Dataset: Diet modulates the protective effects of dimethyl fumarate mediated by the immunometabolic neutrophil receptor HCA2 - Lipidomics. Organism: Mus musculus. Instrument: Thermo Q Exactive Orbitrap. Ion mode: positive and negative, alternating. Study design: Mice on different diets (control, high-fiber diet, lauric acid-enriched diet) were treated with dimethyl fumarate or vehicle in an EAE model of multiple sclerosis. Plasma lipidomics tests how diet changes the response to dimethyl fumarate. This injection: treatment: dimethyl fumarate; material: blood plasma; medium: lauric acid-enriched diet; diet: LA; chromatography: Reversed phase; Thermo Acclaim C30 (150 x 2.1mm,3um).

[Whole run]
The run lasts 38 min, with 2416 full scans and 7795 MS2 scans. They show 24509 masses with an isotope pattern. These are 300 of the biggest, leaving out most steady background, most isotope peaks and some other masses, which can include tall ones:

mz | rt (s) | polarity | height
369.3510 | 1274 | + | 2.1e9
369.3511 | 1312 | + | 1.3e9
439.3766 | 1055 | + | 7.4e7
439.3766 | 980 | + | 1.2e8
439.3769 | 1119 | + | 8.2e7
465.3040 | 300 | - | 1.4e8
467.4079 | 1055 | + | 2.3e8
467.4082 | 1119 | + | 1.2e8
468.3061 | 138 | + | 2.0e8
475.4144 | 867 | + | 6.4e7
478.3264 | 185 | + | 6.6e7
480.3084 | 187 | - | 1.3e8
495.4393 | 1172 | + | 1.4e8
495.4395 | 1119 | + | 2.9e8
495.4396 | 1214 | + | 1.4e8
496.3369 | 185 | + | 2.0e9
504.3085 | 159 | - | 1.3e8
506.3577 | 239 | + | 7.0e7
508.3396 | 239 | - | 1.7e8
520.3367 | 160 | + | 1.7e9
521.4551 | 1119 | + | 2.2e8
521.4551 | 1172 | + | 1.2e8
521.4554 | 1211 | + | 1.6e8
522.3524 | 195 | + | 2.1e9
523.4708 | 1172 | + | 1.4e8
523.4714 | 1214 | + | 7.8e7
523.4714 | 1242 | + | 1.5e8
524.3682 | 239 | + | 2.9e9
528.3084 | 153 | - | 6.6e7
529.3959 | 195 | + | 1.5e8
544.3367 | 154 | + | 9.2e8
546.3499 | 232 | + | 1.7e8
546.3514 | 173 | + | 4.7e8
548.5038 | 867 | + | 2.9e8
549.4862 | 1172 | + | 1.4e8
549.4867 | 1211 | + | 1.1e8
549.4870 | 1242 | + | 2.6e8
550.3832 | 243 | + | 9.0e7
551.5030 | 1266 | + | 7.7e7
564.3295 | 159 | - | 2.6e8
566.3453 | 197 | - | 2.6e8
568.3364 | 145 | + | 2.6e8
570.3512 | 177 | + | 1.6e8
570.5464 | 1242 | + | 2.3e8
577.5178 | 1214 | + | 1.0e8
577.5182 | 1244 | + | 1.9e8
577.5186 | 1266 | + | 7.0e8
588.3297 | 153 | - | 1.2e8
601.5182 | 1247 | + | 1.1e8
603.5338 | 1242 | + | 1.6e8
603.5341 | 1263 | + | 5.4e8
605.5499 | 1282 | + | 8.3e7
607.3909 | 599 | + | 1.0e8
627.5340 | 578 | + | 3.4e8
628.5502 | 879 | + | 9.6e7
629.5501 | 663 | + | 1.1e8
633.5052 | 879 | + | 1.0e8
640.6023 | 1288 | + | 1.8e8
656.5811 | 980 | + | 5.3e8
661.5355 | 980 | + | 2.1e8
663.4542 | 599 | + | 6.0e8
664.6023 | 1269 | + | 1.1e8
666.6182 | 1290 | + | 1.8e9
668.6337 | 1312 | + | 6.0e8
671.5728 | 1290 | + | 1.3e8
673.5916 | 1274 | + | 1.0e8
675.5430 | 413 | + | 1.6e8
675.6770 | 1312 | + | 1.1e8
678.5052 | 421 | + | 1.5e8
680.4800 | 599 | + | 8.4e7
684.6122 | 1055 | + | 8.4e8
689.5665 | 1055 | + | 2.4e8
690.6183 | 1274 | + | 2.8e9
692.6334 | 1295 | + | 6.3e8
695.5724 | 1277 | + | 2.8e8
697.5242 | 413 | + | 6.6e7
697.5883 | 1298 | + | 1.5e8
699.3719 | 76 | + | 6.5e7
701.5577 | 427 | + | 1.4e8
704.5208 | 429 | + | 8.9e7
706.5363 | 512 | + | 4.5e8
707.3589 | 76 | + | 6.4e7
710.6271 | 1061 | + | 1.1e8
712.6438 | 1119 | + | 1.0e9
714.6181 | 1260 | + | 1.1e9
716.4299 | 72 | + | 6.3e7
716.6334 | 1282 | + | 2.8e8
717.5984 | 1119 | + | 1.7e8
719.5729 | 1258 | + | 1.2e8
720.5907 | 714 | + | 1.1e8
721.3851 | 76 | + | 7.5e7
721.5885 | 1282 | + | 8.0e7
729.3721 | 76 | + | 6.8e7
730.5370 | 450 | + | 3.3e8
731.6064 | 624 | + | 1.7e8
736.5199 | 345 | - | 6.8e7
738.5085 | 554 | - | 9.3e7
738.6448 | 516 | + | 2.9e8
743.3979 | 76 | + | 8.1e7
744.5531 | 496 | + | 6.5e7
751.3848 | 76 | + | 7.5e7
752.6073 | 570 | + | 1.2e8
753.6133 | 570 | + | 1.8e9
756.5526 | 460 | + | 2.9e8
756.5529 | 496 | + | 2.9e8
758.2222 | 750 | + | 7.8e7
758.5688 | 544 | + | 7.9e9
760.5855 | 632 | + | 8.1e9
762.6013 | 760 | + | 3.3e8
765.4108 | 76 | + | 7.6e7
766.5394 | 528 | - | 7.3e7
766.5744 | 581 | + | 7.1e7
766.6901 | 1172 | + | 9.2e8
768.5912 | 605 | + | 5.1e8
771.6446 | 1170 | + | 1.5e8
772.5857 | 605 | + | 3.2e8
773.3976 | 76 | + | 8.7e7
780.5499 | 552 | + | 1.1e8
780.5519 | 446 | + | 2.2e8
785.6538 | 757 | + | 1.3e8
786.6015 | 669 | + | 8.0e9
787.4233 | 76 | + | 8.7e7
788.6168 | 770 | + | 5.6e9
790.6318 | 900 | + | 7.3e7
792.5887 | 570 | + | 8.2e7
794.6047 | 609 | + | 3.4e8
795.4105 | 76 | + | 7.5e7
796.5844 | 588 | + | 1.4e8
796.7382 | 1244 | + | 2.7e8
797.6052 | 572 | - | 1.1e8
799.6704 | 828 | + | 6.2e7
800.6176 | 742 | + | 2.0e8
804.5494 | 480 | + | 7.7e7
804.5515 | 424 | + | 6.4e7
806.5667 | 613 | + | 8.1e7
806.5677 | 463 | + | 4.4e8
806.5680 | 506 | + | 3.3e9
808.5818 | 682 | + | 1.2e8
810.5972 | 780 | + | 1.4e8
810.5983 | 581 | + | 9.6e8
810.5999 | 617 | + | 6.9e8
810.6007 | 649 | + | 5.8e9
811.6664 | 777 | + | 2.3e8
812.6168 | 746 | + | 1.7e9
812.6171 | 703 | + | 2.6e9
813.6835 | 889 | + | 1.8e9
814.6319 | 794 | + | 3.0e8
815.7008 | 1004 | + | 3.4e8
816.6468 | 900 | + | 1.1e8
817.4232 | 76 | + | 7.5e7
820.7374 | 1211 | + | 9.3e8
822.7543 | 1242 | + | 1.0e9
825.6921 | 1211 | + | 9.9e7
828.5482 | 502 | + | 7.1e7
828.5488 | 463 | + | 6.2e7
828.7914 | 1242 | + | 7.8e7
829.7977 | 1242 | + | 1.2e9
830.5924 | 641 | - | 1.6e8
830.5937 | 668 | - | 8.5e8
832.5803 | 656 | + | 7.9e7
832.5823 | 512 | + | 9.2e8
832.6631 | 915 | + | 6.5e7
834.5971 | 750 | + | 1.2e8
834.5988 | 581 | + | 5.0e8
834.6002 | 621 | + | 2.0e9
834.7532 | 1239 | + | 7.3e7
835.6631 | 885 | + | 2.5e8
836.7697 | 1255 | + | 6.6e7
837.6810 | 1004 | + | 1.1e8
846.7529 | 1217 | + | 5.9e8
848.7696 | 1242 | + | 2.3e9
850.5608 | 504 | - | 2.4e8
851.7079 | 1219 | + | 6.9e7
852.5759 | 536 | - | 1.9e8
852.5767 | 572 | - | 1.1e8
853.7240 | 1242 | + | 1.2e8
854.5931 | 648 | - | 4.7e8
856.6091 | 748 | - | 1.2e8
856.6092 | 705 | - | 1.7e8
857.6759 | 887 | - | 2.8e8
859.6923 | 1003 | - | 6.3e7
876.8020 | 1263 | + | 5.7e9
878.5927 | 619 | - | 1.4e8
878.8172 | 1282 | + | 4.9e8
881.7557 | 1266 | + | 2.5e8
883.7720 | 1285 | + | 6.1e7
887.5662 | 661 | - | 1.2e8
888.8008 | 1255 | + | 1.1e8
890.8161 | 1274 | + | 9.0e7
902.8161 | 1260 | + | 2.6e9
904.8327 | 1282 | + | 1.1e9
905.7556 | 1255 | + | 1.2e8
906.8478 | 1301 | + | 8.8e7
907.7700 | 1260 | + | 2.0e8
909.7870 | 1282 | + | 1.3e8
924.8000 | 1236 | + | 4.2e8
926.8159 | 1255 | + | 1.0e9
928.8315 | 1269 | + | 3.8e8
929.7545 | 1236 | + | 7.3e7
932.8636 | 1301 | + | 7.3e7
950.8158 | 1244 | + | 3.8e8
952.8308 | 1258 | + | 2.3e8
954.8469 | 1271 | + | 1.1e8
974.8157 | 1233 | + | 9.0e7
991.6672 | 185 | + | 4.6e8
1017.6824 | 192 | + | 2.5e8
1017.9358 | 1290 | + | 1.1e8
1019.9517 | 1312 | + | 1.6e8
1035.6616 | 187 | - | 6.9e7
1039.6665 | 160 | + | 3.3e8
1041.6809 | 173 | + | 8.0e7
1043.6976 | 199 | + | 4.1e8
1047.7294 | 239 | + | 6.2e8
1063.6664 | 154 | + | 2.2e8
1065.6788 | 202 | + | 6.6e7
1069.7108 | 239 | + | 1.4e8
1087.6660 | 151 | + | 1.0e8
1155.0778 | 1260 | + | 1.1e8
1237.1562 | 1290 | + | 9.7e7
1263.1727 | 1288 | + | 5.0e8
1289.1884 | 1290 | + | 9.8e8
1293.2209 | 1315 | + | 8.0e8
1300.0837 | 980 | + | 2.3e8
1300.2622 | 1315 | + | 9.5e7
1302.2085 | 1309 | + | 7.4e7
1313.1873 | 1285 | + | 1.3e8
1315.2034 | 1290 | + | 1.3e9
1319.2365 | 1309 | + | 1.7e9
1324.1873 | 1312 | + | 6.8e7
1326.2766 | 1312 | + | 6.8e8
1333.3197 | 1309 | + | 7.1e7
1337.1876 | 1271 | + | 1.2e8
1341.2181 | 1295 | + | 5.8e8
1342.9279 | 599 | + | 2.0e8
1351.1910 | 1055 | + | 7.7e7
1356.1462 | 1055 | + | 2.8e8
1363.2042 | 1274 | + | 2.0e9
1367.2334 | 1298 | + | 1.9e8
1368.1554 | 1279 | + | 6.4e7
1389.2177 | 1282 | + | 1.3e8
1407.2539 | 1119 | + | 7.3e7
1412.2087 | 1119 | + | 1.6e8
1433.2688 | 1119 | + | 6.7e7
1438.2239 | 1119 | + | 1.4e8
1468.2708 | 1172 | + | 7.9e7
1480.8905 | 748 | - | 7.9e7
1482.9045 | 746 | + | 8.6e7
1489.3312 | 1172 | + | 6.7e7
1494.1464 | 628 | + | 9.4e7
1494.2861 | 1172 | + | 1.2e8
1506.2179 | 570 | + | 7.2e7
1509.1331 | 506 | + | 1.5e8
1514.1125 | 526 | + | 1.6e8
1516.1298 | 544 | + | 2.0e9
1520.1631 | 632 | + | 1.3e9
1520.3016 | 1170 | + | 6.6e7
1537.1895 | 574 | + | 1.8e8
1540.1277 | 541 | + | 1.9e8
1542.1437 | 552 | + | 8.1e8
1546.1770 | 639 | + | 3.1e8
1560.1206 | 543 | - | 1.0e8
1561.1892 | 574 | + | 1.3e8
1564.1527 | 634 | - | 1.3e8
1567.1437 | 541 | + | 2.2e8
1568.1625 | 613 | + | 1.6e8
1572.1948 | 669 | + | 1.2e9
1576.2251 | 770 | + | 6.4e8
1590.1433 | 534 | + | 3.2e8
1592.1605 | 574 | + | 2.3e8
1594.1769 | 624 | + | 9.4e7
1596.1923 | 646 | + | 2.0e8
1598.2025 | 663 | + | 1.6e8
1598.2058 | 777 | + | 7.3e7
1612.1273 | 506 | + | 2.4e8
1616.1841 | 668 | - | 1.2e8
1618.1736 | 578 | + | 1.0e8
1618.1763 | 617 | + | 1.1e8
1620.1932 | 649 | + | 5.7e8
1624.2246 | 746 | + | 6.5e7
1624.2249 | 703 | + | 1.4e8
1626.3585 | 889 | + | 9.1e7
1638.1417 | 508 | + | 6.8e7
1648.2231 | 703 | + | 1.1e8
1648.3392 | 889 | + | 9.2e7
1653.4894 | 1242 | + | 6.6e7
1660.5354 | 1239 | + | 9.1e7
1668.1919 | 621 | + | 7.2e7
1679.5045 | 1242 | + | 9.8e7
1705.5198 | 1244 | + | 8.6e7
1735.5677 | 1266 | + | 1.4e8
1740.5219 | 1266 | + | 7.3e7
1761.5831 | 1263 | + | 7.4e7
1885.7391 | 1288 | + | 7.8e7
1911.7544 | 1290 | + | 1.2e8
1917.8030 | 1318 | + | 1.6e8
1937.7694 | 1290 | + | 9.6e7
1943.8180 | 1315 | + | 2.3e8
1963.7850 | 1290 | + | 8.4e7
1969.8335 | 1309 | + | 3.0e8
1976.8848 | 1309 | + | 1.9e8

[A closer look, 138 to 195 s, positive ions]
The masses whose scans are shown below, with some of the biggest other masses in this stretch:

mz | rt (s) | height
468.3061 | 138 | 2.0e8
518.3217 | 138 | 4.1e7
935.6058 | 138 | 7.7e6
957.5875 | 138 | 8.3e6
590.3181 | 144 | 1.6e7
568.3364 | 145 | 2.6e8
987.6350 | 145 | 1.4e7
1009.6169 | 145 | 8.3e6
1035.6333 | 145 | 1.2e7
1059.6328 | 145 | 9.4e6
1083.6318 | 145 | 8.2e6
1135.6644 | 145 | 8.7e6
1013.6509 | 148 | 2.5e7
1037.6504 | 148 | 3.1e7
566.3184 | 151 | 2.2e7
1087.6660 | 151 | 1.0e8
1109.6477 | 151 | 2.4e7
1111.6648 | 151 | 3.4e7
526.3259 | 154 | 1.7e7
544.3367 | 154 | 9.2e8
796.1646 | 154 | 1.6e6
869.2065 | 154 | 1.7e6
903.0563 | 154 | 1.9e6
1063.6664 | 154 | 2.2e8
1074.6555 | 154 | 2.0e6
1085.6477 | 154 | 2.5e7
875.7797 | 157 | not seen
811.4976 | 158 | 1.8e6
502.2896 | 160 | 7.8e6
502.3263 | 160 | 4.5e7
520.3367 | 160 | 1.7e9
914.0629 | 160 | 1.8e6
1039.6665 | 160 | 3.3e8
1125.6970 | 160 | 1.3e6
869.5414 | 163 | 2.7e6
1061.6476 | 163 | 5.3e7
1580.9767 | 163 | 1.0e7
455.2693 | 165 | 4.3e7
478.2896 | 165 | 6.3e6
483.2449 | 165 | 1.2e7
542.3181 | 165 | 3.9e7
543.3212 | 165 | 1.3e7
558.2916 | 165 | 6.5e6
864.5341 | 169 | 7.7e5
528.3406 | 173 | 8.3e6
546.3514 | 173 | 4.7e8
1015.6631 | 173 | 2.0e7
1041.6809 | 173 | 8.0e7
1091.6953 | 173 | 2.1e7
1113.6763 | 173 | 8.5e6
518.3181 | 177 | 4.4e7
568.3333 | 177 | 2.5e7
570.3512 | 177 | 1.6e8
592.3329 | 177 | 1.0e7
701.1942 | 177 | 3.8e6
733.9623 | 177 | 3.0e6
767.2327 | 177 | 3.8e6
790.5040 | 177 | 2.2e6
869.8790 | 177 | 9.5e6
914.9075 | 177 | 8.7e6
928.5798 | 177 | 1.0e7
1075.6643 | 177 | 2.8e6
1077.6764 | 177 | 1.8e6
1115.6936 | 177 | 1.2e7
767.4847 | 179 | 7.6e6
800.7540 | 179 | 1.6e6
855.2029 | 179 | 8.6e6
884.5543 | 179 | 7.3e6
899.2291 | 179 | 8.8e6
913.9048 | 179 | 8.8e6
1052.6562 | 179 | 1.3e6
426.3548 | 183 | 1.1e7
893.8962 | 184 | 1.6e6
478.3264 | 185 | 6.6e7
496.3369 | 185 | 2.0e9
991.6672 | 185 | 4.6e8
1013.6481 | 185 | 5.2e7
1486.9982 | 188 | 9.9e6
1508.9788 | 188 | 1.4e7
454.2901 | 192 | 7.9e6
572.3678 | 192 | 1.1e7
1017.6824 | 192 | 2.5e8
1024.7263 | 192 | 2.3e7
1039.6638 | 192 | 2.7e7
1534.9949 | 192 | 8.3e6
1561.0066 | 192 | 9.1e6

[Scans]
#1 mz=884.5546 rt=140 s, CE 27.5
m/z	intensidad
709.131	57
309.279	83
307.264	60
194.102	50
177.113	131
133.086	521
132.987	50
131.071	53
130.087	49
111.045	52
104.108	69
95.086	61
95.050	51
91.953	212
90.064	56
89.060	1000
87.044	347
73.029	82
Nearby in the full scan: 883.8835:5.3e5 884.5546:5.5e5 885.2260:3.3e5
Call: Small ions: 104.108 C5H14NO+, 95.086 C7H11+, 89.060 C4H9O2+, 87.044 C4H7O2+, 73.029 C3H5O2+. Possible markers: 89.060 (polyethylene glycol unit).

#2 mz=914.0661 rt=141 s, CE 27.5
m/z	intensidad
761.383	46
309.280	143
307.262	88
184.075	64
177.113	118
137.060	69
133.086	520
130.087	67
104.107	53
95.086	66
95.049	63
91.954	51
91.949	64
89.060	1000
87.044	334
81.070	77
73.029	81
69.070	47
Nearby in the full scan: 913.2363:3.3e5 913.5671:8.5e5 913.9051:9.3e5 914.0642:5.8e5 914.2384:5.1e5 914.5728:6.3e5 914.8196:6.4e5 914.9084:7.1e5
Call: Small ions: 104.107 C5H14NO+, 95.086 C7H11+, 89.060 C4H9O2+, 87.044 C4H7O2+, 81.070 C6H9+, 73.029 C3H5O2+. Possible markers: 89.060 (polyethylene glycol unit). The spectrum may be mixed.

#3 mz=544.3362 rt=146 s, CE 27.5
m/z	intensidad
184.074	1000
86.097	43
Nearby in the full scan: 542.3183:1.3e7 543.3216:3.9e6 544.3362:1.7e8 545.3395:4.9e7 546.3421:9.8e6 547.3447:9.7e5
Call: A weak lead: LPC 20:4, C28H50NO7P, [M+H]+. (p = 0.53).
Peak formulas, by exact mass: m/z 86.097 C5H12N+; m/z 184.074 C5H15NO4P+

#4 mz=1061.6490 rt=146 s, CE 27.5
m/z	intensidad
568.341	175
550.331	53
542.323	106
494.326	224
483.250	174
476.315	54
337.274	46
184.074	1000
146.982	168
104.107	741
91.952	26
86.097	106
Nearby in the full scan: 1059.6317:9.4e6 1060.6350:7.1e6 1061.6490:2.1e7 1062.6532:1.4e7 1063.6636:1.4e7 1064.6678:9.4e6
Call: Ion formula probably C52H100N2NaO14P2+. (p = 0.57).
Peak formulas, by exact mass: m/z 86.097 C5H12N+; m/z 104.107 C5H14NO+; m/z 146.982 C2H5NaO4P+

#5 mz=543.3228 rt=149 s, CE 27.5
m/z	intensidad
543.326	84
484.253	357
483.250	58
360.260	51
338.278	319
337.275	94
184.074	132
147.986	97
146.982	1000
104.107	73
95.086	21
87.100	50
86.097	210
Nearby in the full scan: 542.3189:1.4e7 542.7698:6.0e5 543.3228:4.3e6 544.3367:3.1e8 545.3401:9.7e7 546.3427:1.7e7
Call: A weak lead: LPC 18:2, C26H50NO7P, [M+Na]+. The selected precursor is its M+1 isotope peak. (p = 0.69)

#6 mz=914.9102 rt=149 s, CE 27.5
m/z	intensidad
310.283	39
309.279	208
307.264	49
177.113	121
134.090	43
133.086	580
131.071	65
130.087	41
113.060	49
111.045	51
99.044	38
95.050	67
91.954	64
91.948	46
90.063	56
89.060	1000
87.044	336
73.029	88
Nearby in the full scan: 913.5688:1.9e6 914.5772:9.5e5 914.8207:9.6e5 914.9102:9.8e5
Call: Small ions: 89.060 C4H9O2+, 87.044 C4H7O2+, 73.029 C3H5O2+. Possible markers: 89.060 (polyethylene glycol unit). The spectrum may be mixed.

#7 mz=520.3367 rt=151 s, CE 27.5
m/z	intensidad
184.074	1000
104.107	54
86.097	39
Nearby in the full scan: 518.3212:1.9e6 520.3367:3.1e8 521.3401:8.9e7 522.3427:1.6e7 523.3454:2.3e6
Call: LPC 18:2, C26H50NO7P, [M+H]+; lysophosphatidylcholine by its class-specific fragments.
Peak formulas, by exact mass: m/z 104.107 C5H14NO+; m/z 184.074 C5H15NO4P+

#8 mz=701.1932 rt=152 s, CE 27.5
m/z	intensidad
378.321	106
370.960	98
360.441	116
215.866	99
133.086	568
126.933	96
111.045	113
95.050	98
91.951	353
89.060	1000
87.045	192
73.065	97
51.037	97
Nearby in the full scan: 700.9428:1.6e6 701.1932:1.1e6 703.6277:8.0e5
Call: Small ions: 89.060 C4H9O2+, 87.045 C4H7O2+. Possible markers: 89.060 (polyethylene glycol unit). The spectrum may be mixed.

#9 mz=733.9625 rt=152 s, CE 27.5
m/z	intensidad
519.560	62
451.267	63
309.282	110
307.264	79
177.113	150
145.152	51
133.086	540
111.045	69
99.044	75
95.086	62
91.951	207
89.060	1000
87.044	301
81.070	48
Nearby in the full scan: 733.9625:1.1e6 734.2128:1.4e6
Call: Small ions: 95.086 C7H11+, 89.060 C4H9O2+, 87.044 C4H7O2+. Possible markers: 89.060 (polyethylene glycol unit). The spectrum may be mixed.

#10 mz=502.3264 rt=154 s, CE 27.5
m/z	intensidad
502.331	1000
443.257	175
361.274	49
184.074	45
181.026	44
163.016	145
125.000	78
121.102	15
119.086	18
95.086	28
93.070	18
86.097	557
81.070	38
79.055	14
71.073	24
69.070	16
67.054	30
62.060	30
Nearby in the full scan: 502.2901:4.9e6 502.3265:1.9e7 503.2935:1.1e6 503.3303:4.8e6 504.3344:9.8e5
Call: Ion C26H49NO6P+, likely [M+H]+ of C26H48NO6P; structure open. (p = 0.71).
Peak formulas, by exact mass: m/z 62.060 C2H8NO+; m/z 67.054 C5H7+; m/z 81.070 C6H9+; m/z 86.097 C5H12N+; m/z 95.086 C7H11+; m/z 125.000 C2H6O4P+; m/z 163.016 C5H8O4P+; m/z 181.026 C5H10O5P+; m/z 184.074 C5H15NO4P+; m/z 361.274 C23H37O3+; m/z 443.257 C23H40O6P+ (C3H9N lost); m/z 502.331 C26H49NO6P+ precursor

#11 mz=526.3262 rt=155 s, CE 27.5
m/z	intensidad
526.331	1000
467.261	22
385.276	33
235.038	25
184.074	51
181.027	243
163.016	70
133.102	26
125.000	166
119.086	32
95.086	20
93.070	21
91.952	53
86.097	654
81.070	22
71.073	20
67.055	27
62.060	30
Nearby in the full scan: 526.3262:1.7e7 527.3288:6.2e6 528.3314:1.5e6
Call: Comes out with scan 3, and the two masses fit one molecule, C28H50NO7P, as [M+H]+ there and [M+H-H2O]+ here. A weak lead: LPC 20:4, C28H50NO7P, [M+H-H2O]+. This ion alone may not settle the call. (p = 0.53).
Peak formulas, by exact mass: m/z 62.060 C2H8NO+; m/z 67.055 C5H7+; m/z 86.097 C5H12N+; m/z 119.086 C9H11+; m/z 125.000 C2H6O4P+; m/z 133.102 C10H13+; m/z 163.016 C5H8O4P+; m/z 181.027 C5H10O5P+; m/z 184.074 C5H15NO4P+; m/z 526.331 C28H49NO6P+ precursor

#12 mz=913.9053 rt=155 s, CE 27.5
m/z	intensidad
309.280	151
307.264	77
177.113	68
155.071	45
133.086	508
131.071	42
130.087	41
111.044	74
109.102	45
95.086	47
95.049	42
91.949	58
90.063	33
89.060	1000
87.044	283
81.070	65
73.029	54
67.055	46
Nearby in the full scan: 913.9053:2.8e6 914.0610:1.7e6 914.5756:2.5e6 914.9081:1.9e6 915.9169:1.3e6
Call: Small ions: 89.060 C4H9O2+, 87.044 C4H7O2+, 81.070 C6H9+, 73.029 C3H5O2+. Possible markers: 89.060 (polyethylene glycol unit).

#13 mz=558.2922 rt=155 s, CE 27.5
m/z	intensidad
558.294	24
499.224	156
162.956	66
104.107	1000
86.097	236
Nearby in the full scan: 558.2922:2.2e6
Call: Elutes with scan 7, and together they fit one molecule, C26H50NO7P, as [M+H]+ there and [M+K]+ here. A weak lead: LPC 18:2, C26H50NO7P, [M+K]+. (p = 0.58).
Peak formulas, by exact mass: m/z 86.097 C5H12N+; m/z 104.107 C5H14NO+; m/z 162.956 C2H5KO4P+; m/z 499.224 C23H41KO7P+ (C3H9N lost); m/z 558.294 C26H50KNO7P+ precursor

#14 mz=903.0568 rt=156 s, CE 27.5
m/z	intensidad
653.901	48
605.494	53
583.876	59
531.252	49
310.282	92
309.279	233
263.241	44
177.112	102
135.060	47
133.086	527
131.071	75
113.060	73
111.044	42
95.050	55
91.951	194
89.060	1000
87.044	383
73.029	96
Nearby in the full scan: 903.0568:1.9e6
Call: Small ions: 89.060 C4H9O2+, 87.044 C4H7O2+, 73.029 C3H5O2+. Possible markers: 89.060 (polyethylene glycol unit).

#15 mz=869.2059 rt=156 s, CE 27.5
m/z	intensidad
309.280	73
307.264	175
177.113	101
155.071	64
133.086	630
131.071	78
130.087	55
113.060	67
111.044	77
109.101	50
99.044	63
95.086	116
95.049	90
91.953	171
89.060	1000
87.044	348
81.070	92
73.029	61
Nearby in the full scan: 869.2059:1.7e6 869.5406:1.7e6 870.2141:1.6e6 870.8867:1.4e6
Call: Small ions: 95.086 C7H11+, 89.060 C4H9O2+, 87.044 C4H7O2+, 81.070 C6H9+, 73.029 C3H5O2+. Possible markers: 89.060 (polyethylene glycol unit).

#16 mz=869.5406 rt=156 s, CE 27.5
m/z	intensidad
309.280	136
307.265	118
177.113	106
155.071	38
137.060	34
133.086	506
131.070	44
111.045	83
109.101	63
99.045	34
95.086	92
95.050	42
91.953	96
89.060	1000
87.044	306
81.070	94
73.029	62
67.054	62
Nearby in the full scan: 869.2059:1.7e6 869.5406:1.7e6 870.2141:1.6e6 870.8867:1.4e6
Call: Small ions: 109.101 C8H13+, 95.086 C7H11+, 89.060 C4H9O2+, 87.044 C4H7O2+, 81.070 C6H9+, 73.029 C3H5O2+, 67.054 C5H7+. Possible markers: 89.060 (polyethylene glycol unit). The spectrum may be mixed.

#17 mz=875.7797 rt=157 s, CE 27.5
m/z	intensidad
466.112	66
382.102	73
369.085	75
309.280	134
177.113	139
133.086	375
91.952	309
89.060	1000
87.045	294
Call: Small ions: 89.060 C4H9O2+, 87.045 C4H7O2+. Possible markers: 89.060 (polyethylene glycol unit).

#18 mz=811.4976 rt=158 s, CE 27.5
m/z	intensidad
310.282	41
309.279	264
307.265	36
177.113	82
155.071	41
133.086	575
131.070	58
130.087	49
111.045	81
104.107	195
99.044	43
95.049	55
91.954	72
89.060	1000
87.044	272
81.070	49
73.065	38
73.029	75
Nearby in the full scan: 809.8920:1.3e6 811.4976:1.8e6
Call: Ion formula probably C36H75O19+. (p = 0.73).
Peak formulas, by exact mass: m/z 73.029 C3H5O2+; m/z 81.070 C6H9+; m/z 87.044 C4H7O2+; m/z 89.060 C4H9O2+; m/z 95.049 C6H7O+; m/z 99.044 C5H7O2+; m/z 111.045 C6H7O2+; m/z 131.070 C6H11O3+; m/z 133.086 C6H13O3+; m/z 155.071 C8H11O3+; m/z 177.113 C8H17O4+; m/z 309.279 C20H37O2+
Ranked candidates for C36H74O19 [M+H]+: OCCOCCOCCOCCOCCOCCOCCOCCOCCOCCOCCOCCOCCOCCOCCOCCOCCOCCO: 44%; none of these: 56%

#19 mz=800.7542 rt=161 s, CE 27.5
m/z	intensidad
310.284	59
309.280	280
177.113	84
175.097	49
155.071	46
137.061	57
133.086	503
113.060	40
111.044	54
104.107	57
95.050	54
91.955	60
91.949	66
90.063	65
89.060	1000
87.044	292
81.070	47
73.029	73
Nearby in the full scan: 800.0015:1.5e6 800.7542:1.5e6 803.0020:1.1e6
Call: Small ions: 104.107 C5H14NO+, 89.060 C4H9O2+, 87.044 C4H7O2+, 73.029 C3H5O2+. Possible markers: 89.060 (polyethylene glycol unit).

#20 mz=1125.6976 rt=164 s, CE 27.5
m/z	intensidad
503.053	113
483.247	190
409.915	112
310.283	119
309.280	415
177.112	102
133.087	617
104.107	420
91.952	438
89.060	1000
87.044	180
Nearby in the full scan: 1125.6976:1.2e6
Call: Small ions: 104.107 C5H14NO+, 89.060 C4H9O2+, 87.044 C4H7O2+. Possible markers: 104.107 (choline), 89.060 (polyethylene glycol unit).

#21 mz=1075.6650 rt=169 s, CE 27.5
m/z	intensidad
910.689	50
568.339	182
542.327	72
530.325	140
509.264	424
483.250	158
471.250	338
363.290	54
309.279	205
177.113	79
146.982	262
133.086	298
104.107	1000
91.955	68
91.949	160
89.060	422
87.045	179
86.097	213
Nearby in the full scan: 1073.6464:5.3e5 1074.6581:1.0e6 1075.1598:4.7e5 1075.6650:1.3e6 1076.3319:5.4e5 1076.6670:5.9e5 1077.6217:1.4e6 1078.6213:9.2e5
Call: Small ions: 104.107 C5H14NO+, 89.060 C4H9O2+, 87.045 C4H7O2+, 86.097 C5H12N+. Possible markers: 104.107 (choline), 89.060 (polyethylene glycol unit), 86.097 (leucine or isoleucine immonium).

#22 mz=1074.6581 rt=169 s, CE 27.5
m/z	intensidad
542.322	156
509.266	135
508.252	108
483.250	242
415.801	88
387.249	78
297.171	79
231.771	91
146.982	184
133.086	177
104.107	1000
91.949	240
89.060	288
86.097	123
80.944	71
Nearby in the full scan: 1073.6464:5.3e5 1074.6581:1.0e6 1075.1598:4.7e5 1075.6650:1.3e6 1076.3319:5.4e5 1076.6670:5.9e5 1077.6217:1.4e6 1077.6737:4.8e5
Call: Small ions: 104.107 C5H14NO+, 89.060 C4H9O2+, 86.097 C5H12N+. Possible markers: 104.107 (choline), 89.060 (polyethylene glycol unit).

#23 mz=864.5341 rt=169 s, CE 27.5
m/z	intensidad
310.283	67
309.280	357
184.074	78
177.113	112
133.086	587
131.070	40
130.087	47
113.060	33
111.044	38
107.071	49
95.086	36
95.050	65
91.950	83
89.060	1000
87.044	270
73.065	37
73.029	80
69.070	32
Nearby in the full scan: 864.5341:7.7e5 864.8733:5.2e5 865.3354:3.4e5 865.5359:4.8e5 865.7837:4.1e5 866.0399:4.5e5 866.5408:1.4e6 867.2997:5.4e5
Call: Small ions: 89.060 C4H9O2+, 87.044 C4H7O2+, 73.029 C3H5O2+. Possible markers: 89.060 (polyethylene glycol unit).

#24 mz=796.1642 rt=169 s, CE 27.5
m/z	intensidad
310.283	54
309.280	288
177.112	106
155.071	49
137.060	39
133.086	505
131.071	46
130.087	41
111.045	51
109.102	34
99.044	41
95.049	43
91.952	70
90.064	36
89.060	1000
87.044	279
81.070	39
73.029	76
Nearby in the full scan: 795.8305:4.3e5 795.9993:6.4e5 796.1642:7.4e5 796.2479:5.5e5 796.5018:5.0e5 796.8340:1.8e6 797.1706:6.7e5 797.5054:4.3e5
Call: Small ions: 89.060 C4H9O2+, 87.044 C4H7O2+, 73.029 C3H5O2+. Possible markers: 89.060 (polyethylene glycol unit). The spectrum may be mixed.

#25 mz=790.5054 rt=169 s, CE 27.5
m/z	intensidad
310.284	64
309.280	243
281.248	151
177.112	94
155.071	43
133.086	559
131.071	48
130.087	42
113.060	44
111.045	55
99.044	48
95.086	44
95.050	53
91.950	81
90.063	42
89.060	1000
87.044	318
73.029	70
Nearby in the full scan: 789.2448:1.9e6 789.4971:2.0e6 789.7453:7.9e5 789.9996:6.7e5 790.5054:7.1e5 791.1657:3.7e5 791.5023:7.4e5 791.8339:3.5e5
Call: Small ions: 89.060 C4H9O2+, 87.044 C4H7O2+, 73.029 C3H5O2+. Possible markers: 89.060 (polyethylene glycol unit).

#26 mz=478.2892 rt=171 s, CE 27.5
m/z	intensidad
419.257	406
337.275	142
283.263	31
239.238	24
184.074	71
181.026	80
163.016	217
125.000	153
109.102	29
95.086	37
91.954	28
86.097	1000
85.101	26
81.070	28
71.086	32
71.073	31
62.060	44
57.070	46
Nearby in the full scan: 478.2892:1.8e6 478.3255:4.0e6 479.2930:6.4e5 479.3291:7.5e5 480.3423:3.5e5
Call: Ion formula probably C23H45NO7P+. (p = 0.77) Likely class: Glycerophospholipids. The spectrum may be mixed.
Peak formulas, by exact mass: m/z 57.070 C4H9+; m/z 62.060 C2H8NO+; m/z 86.097 C5H12N+; m/z 125.000 C2H6O4P+; m/z 163.016 C5H8O4P+; m/z 181.026 C5H10O5P+; m/z 184.074 C5H15NO4P+; m/z 337.275 C21H37O3+; m/z 419.257 C21H40O6P+ (C2H5NO lost)

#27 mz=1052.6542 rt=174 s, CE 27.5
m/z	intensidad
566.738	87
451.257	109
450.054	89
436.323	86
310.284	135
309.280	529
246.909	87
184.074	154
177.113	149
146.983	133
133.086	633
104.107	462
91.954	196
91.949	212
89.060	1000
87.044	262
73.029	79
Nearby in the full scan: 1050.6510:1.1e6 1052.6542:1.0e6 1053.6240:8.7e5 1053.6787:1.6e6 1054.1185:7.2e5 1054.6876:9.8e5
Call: Small ions: 104.107 C5H14NO+, 89.060 C4H9O2+, 87.044 C4H7O2+, 73.029 C3H5O2+. Possible markers: 104.107 (choline), 89.060 (polyethylene glycol unit).

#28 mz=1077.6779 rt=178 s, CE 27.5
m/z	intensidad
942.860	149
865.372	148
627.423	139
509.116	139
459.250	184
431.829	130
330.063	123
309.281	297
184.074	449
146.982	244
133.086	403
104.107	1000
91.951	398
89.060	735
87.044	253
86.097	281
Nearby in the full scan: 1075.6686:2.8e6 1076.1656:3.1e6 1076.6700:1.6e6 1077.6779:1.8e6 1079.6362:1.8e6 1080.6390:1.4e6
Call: Small ions: 104.107 C5H14NO+, 89.060 C4H9O2+, 87.044 C4H7O2+, 86.097 C5H12N+. Possible markers: 104.107 (choline), 89.060 (polyethylene glycol unit).

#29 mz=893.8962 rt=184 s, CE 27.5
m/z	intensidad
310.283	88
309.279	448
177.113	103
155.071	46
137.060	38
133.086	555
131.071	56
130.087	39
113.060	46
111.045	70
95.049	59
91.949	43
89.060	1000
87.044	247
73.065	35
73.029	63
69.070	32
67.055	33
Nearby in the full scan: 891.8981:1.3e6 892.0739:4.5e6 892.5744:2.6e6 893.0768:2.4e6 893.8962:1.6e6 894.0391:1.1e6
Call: Small ions: 89.060 C4H9O2+, 87.044 C4H7O2+, 73.029 C3H5O2+. Possible markers: 89.060 (polyethylene glycol unit).

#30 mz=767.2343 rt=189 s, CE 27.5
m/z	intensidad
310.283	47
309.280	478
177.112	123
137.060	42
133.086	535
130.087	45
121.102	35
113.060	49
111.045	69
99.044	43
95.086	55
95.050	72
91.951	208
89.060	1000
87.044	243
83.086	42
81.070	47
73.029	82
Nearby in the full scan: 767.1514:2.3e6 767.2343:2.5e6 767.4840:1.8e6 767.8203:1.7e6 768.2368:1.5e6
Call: Small ions: 95.086 C7H11+, 89.060 C4H9O2+, 87.044 C4H7O2+, 73.029 C3H5O2+. Possible markers: 89.060 (polyethylene glycol unit). The spectrum may be mixed.

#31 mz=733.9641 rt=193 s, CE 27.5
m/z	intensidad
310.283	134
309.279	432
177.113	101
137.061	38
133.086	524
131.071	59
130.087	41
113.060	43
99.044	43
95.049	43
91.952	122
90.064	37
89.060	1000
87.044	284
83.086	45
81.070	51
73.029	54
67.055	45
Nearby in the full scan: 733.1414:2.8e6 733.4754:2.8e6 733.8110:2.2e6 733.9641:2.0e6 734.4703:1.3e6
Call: Small ions: 89.060 C4H9O2+, 87.044 C4H7O2+, 81.070 C6H9+, 73.029 C3H5O2+. Possible markers: 89.060 (polyethylene glycol unit). The spectrum may be mixed.

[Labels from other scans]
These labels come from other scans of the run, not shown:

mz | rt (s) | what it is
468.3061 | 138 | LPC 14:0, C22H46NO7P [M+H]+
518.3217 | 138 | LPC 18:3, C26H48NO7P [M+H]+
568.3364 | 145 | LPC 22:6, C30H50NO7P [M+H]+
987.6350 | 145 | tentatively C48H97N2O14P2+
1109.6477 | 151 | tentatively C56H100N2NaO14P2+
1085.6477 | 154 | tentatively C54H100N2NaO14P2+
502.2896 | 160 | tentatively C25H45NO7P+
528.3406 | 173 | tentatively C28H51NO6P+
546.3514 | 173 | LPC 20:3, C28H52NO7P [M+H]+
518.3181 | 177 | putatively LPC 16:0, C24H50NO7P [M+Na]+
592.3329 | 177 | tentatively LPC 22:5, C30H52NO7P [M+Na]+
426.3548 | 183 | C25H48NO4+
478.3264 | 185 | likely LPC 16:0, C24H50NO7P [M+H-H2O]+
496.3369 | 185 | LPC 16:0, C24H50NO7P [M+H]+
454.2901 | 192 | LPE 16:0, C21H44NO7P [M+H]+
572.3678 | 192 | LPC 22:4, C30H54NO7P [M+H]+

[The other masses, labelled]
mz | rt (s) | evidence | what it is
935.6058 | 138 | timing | probably [2M+H]+ of the molecule that gives 468.3061 (LPC 14:0)
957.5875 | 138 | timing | probably [2M+Na]+ of the molecule that gives 468.3061 (LPC 14:0)
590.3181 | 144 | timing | probably [M+Na]+ of the molecule that gives 568.3364 (LPC 22:6)
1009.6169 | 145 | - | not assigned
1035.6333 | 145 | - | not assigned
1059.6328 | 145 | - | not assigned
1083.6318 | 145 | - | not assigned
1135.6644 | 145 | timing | probably [2M+H]+ of the molecule that gives 568.3364 (LPC 22:6)
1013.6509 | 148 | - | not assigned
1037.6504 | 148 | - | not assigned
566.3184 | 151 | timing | probably [M+Na]+ of the molecule that gives 544.3367 (tentatively LPC 20:4)
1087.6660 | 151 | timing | probably [2M+H]+ of the molecule that gives 544.3367 (tentatively LPC 20:4)
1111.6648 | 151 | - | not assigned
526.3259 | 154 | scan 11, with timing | probably [M+H-H2O]+ of the molecule that gives 544.3367 (tentatively LPC 20:4)
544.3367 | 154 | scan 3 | tentatively LPC 20:4, C28H50NO7P [M+H]+
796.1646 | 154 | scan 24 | not assigned
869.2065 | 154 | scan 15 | not assigned
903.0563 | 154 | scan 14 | not assigned
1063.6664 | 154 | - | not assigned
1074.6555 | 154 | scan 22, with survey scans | probably an isotope peak of 1073.6483
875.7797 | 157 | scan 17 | not assigned
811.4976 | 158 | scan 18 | tentatively C36H75O19+
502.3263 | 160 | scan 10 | probably C26H48NO6P [M+H]+
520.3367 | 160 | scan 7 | LPC 18:2, C26H50NO7P [M+H]+
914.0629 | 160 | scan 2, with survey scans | probably an isotope peak of 913.5684
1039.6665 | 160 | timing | probably [2M+H]+ of the molecule that gives 520.3367 (LPC 18:2)
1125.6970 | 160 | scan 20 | not assigned
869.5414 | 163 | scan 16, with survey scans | probably an isotope peak of 869.2065
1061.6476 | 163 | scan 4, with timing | probably [2M+Na]+ of the molecule that gives 520.3367 (LPC 18:2)
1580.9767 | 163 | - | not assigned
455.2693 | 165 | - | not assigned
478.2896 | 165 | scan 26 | tentatively C23H45NO7P+ (the spectrum may be mixed)
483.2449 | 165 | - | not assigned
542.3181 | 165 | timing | probably [M+Na]+ of the molecule that gives 520.3367 (LPC 18:2)
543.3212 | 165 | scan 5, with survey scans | probably an isotope peak of 542.3181
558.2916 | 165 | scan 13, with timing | probably [M+K]+ of the molecule that gives 520.3367 (LPC 18:2)
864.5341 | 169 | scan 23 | not assigned
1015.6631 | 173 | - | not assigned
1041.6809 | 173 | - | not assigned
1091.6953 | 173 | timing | probably [2M+H]+ of the molecule that gives 546.3514 (LPC 20:3)
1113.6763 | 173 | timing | probably [2M+Na]+ of the molecule that gives 546.3514 (LPC 20:3)
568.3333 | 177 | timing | probably [M+Na]+ of the molecule that gives 546.3514 (LPC 20:3)
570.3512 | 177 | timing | probably [M+H]+ of the molecule that gives 592.3329 (tentatively LPC 22:5)
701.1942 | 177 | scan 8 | not assigned
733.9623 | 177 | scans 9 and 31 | not assigned
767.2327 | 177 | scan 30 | not assigned
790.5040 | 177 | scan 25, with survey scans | probably an isotope peak of 789.4966
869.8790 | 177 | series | probably an ethoxylated polymer, in a series 44.026 Da apart in neutral mass
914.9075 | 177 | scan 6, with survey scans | probably an isotope peak of 913.9048
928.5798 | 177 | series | probably an ethoxylated polymer, in a series 44.026 Da apart in neutral mass
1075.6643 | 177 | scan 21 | not assigned
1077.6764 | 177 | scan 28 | not assigned
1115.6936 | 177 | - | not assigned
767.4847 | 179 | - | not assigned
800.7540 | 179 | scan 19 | not assigned
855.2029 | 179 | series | probably an ethoxylated polymer, in a series 44.026 Da apart in neutral mass
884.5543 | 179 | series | probably an ethoxylated polymer, in a series 44.026 Da apart in neutral mass
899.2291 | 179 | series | probably an ethoxylated polymer, in a series 44.026 Da apart in neutral mass
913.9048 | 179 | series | probably an ethoxylated polymer, in a series 44.026 Da apart in neutral mass
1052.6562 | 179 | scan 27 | not assigned
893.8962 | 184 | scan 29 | not assigned
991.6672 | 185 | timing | probably [2M+H]+ of the molecule that gives 496.3369 (LPC 16:0)
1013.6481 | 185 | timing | probably [2M+Na]+ of the molecule that gives 496.3369 (LPC 16:0)
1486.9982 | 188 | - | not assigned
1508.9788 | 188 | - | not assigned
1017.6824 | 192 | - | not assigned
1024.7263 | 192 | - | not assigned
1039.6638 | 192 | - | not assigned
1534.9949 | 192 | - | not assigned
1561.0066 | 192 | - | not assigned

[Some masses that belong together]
- At 138 s, 3 masses probably come from one molecule, LPC 14:0 (C22H46NO7P): 468.3061 [M+H]+, 935.6058 [2M+H]+ and 957.5875 [2M+Na]+.
- At 145 s, 3 masses probably come from one molecule, LPC 22:6 (C30H50NO7P): 568.3364 [M+H]+, 590.3181 [M+Na]+ and 1135.6644 [2M+H]+.
- At 154 s, 4 masses probably come from one molecule, tentatively LPC 20:4 (C28H50NO7P): 544.3367 [M+H]+, 566.3184 [M+Na]+, 526.3259 [M+H-H2O]+ and 1087.6660 [2M+H]+.
- At 160 s, 5 masses probably come from one molecule, LPC 18:2 (C26H50NO7P): 520.3367 [M+H]+, 542.3181 [M+Na]+, 558.2916 [M+K]+, 1039.6665 [2M+H]+ and 1061.6476 [2M+Na]+.
- At 173 s, 4 masses probably come from one molecule, LPC 20:3 (C28H52NO7P): 546.3514 [M+H]+, 568.3333 [M+Na]+, 1091.6953 [2M+H]+ and 1113.6763 [2M+Na]+.
- At 177 s, 2 masses probably come from one molecule, tentatively LPC 22:5 (C30H52NO7P): 592.3329 [M+Na]+ and 570.3512 [M+H]+.
- At 185 s, 3 masses probably come from one molecule, LPC 16:0 (C24H50NO7P): 496.3369 [M+H]+, 991.6672 [2M+H]+ and 1013.6481 [2M+Na]+.